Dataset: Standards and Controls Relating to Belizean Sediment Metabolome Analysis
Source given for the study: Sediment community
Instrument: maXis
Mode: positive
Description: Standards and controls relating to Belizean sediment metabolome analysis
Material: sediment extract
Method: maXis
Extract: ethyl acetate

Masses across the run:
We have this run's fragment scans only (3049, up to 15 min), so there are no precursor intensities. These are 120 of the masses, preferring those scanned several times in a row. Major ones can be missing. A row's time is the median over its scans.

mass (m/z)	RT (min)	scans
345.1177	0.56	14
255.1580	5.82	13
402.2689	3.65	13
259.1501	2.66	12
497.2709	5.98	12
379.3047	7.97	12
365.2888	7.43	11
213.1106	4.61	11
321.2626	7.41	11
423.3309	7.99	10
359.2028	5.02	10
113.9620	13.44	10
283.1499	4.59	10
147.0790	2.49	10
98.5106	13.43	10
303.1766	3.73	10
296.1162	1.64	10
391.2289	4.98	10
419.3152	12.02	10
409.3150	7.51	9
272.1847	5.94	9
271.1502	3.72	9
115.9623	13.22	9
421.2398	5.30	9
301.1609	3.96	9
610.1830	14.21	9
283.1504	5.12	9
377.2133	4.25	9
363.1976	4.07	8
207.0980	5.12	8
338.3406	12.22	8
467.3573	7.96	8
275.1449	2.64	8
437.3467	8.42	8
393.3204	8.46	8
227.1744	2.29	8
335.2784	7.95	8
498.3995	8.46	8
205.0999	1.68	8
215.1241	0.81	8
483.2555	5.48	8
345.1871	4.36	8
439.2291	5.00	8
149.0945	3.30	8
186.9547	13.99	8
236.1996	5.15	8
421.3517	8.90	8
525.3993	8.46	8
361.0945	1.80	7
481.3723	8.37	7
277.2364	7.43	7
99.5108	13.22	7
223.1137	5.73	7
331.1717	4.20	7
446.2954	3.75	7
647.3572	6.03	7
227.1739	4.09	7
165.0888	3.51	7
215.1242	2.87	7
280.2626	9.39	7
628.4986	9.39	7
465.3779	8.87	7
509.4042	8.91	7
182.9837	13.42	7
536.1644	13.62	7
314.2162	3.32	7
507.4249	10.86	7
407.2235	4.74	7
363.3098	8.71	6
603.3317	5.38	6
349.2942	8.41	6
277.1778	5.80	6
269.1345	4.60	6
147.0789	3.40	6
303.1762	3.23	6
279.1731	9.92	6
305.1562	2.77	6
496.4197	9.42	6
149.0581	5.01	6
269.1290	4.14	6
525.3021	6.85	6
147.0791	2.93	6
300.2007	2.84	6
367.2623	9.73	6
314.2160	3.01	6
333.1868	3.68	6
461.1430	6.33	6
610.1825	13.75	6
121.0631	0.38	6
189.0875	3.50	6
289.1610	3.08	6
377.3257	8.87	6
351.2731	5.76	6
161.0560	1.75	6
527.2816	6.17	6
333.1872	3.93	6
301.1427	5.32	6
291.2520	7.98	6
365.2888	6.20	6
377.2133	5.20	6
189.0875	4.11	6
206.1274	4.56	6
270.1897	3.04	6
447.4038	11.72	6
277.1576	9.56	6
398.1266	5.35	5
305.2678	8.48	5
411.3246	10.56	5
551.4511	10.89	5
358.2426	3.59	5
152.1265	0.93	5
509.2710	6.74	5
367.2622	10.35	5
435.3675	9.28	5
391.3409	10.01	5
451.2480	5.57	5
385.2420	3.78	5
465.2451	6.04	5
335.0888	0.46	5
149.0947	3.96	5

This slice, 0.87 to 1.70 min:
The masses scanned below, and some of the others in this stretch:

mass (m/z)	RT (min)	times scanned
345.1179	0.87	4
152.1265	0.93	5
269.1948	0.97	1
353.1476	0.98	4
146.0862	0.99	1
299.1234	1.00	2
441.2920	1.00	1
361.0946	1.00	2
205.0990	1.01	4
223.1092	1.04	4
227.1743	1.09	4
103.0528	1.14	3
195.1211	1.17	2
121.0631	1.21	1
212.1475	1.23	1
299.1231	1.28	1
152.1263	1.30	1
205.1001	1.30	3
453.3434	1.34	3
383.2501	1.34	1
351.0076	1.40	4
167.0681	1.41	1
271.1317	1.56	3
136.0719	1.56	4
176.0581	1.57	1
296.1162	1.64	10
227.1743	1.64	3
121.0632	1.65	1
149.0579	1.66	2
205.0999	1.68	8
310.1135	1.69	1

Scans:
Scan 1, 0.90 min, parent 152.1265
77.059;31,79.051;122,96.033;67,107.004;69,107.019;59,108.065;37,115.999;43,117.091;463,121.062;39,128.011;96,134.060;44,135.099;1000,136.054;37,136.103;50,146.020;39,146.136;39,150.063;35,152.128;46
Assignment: Precursor loses NH3 to 135.099. Formula: undetermined. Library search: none.

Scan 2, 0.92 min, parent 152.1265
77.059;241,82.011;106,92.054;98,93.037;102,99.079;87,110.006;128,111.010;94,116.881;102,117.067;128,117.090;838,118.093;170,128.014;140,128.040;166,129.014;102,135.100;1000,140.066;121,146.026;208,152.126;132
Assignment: Precursor loses NH3 to 135.100, H2O + NH3 to 117.090. By mass alone: 77.059 C3H9O2+. Formula: undetermined. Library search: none.

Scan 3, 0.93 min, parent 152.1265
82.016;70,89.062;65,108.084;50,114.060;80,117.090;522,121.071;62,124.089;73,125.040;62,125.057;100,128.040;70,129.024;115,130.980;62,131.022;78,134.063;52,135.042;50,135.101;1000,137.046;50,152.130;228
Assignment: By mass alone: 135.101 C6H15O3+. Formula: undetermined. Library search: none.

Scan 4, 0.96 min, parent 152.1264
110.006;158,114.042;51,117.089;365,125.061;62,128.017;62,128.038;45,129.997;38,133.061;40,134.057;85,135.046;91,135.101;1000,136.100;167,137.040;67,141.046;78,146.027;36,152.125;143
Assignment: Precursor loses H2O + NH3 to 117.089. By mass alone: 135.101 C6H15O3+. Formula: undetermined. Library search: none.

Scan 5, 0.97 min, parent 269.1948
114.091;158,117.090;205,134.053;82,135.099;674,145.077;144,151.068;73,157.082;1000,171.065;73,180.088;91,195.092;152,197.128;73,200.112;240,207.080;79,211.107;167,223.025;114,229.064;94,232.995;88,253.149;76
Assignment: Possibly a dimer of the ion at 135.099. Formula: undetermined. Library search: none.

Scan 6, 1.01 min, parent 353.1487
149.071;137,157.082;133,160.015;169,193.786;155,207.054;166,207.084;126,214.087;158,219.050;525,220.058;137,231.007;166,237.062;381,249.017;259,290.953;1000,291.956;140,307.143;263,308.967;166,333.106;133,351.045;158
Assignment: Tentative composition C20H21N2O4+. Some main peaks are unassigned, so the spectrum may be mixed.

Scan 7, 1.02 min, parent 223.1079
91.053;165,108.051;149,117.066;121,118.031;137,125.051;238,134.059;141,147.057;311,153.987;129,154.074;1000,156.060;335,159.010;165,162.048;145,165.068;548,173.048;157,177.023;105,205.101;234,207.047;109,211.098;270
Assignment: Tentative composition C11H15N2O3+. A better scan would help confirm this. Some main peaks are unassigned, so the spectrum may be mixed.

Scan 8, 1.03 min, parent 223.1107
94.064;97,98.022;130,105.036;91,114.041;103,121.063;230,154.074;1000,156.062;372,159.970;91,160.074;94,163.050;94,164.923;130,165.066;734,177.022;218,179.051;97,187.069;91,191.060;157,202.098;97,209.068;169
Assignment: Formula: undetermined. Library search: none.

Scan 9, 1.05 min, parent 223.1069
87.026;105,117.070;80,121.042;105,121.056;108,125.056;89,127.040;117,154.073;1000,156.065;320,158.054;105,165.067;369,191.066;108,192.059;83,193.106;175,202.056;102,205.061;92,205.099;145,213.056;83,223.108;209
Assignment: Likely formula C11H14N2O3 ([M+H]+, ion C11H15N2O3+).
Peak assignments:
127.040 = C9H5N+•
154.073 = C7H10N2O2+•
156.065 = C7H10NO3+ loss of C4H5N
223.108 = C11H15N2O3+ (precursor)

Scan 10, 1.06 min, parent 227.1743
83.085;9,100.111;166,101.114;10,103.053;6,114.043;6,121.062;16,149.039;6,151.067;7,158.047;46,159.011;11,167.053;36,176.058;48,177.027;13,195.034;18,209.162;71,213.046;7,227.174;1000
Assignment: Composition C12H23N2O2+; not identified further. A better scan would help confirm this.

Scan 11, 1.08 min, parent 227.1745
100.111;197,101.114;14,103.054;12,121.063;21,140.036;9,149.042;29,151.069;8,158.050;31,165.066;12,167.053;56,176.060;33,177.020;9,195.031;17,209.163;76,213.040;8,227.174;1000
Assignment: Likely formula C12H22N2O2 ([M+H]+, ion C12H23N2O2+). A better scan would help confirm this.
Candidates for C12H22N2O2 [M+H]+, with the chance of each:
1,8-diazacyclotetradecane-2,7-dione, O=C1CCCCC(=O)NCCCCCCN1 0.39
none of these 0.61
Peak assignments:
100.111 = C6H14N+
103.054 = C8H7+
121.063 = C8H9O+
209.163 = C12H21N2O+ loss of H2O
227.174 = C12H23N2O2+ (precursor)

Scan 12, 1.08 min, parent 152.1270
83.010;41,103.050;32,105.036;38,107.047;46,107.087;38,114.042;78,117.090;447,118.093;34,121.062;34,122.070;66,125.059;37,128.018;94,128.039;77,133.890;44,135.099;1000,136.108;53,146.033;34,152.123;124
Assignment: Tentative composition C6H18NO3+. This spectrum alone may not be enough to confirm it.

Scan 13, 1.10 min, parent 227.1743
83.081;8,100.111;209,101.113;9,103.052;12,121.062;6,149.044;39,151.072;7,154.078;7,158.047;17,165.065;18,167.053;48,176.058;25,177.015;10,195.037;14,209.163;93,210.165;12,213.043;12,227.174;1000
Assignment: Likely formula C12H22N2O2 ([M+H]+, ion C12H23N2O2+). A better scan would help confirm this.
Candidates for C12H22N2O2 [M+H]+, with the chance of each:
1,8-diazacyclotetradecane-2,7-dione, O=C1CCCCC(=O)NCCCCCCN1 0.39
none of these 0.61
Peak assignments:
100.111 = C6H14N+
209.163 = C12H21N2O+ loss of H2O
227.174 = C12H23N2O2+ (precursor)

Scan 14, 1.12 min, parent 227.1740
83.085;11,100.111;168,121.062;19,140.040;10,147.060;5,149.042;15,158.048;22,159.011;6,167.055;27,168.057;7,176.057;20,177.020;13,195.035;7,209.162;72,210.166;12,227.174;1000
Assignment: Likely formula C12H22N2O2 ([M+H]+, ion C12H23N2O2+). A better scan would help confirm this.
Candidates for C12H22N2O2 [M+H]+, with the chance of each:
1,8-diazacyclotetradecane-2,7-dione, O=C1CCCCC(=O)NCCCCCCN1 0.39
none of these 0.61
Peak assignments:
83.085 = C6H11+
100.111 = C6H14N+
227.174 = C12H23N2O2+ (precursor)

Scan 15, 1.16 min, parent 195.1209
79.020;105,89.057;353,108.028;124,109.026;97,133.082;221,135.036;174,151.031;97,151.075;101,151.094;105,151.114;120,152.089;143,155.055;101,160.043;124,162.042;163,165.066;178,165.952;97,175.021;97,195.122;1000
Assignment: Formula: undetermined. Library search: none.

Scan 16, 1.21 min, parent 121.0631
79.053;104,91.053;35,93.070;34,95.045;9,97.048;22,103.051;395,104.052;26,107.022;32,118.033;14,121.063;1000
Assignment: Precursor loses H2O to 103.051, C2H2O to 79.053. Formula: undetermined. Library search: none.

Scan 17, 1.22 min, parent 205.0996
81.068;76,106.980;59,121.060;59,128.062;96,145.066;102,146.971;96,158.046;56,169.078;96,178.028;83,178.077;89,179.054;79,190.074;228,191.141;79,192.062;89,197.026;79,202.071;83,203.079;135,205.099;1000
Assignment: Tentative composition C16H13+. This spectrum alone may not be enough to confirm it.

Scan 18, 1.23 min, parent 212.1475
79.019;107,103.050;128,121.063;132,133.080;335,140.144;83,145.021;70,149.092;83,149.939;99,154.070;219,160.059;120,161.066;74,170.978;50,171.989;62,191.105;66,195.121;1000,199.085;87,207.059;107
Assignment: Precursor loses NH3 to 195.121. Formula: undetermined. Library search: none.

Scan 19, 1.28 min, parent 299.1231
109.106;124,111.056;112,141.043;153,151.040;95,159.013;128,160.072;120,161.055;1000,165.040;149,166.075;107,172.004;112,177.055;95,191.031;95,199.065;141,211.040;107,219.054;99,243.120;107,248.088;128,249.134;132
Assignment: Candidate ion formulas, none certain: C13H19N2O6+ 0.10. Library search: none.

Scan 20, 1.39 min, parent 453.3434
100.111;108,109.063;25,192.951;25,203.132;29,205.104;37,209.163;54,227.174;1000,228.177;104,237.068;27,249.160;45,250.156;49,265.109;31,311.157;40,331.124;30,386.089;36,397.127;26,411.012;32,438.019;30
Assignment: Tentative composition C24H45N4O4+.
Peak assignments:
100.111 = C6H14N+
209.163 = C12H21N2O+
227.174 = C12H23N2O2+

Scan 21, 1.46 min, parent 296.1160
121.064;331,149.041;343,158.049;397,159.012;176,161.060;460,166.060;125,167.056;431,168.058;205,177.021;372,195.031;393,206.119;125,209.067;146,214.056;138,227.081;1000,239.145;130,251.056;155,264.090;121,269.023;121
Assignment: Precursor loses C2H7N to 251.056. By mass alone: 121.064 C8H9O+. Formula: undetermined. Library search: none.

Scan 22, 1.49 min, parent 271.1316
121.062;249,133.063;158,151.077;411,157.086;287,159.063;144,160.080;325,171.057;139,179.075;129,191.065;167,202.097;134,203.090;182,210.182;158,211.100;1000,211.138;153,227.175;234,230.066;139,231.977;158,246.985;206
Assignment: By mass alone: 157.086 C8H13O3+. Formula: undetermined. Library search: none.

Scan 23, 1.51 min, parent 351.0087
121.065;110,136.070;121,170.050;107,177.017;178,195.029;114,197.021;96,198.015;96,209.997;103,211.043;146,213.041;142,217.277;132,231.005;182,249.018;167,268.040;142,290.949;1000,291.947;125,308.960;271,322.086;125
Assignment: Precursor loses C3H6 to 308.960. By mass alone: 121.065 C8H9O+. Formula: undetermined. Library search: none.

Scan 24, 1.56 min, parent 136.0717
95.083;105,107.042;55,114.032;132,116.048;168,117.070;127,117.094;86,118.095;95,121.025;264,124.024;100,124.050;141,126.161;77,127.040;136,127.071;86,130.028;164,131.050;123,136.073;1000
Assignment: Formula: undetermined. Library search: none.

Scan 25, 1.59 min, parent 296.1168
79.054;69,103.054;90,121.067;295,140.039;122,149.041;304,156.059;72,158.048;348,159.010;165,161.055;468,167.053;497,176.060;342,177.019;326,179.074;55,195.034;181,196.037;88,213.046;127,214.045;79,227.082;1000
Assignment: By mass alone: 103.054 C8H7+, 79.054 C6H7+. Formula: undetermined. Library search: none.

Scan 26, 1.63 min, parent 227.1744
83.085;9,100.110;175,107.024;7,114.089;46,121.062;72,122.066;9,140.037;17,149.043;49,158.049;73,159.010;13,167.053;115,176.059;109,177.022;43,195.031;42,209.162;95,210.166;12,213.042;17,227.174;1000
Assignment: Composition C12H23N2O2+; not identified further. A better scan would help confirm this.

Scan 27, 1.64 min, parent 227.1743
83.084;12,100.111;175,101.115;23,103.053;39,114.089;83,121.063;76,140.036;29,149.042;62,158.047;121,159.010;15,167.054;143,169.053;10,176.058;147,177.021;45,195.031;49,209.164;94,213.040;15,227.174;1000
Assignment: Composition C12H23N2O2+; not identified further. A better scan would help confirm this.

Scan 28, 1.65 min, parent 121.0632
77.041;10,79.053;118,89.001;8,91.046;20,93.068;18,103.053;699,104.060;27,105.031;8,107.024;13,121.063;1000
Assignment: Precursor loses H2O to 103.053, C2H2O to 79.053. Formula: undetermined. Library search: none.

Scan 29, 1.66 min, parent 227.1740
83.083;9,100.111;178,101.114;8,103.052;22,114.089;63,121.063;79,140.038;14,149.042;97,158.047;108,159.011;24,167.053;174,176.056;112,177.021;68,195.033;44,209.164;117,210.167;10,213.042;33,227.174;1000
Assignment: Composition C12H23N2O2+; not identified further. A better scan would help confirm this.

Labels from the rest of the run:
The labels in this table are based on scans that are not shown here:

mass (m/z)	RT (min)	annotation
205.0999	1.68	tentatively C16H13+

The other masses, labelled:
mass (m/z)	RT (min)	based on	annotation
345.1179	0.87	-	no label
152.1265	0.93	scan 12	tentatively C6H18NO3+
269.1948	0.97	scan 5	no label
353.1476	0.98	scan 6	tentatively C20H21N2O4+ (the spectrum may be mixed)
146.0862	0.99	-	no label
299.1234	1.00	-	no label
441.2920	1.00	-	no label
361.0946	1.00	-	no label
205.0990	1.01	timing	probably [M+H-H2O]+ of the molecule that gives 223.1092 (C11H14N2O3)
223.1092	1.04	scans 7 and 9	probably C11H14N2O3 [M+H]+
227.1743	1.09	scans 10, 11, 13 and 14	probably C12H22N2O2 [M+H]+
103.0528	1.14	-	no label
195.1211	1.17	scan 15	no label
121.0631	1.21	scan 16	no label
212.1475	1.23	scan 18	no label
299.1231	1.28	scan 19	no label
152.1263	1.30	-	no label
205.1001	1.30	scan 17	tentatively C16H13+
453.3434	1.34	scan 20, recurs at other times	tentatively C24H45N4O4+ (perhaps background, or a peak's tail)
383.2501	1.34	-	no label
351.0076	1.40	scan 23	no label
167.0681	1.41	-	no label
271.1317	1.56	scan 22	no label
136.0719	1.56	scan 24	no label
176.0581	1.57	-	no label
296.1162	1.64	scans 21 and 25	no label
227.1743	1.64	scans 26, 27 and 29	probably C12H23N2O2+
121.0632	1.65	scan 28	no label
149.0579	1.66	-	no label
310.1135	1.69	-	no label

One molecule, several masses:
- At 1.04 min, 2 masses probably come from one molecule, C11H14N2O3: 223.1092 [M+H]+ and 205.0990 [M+H-H2O]+.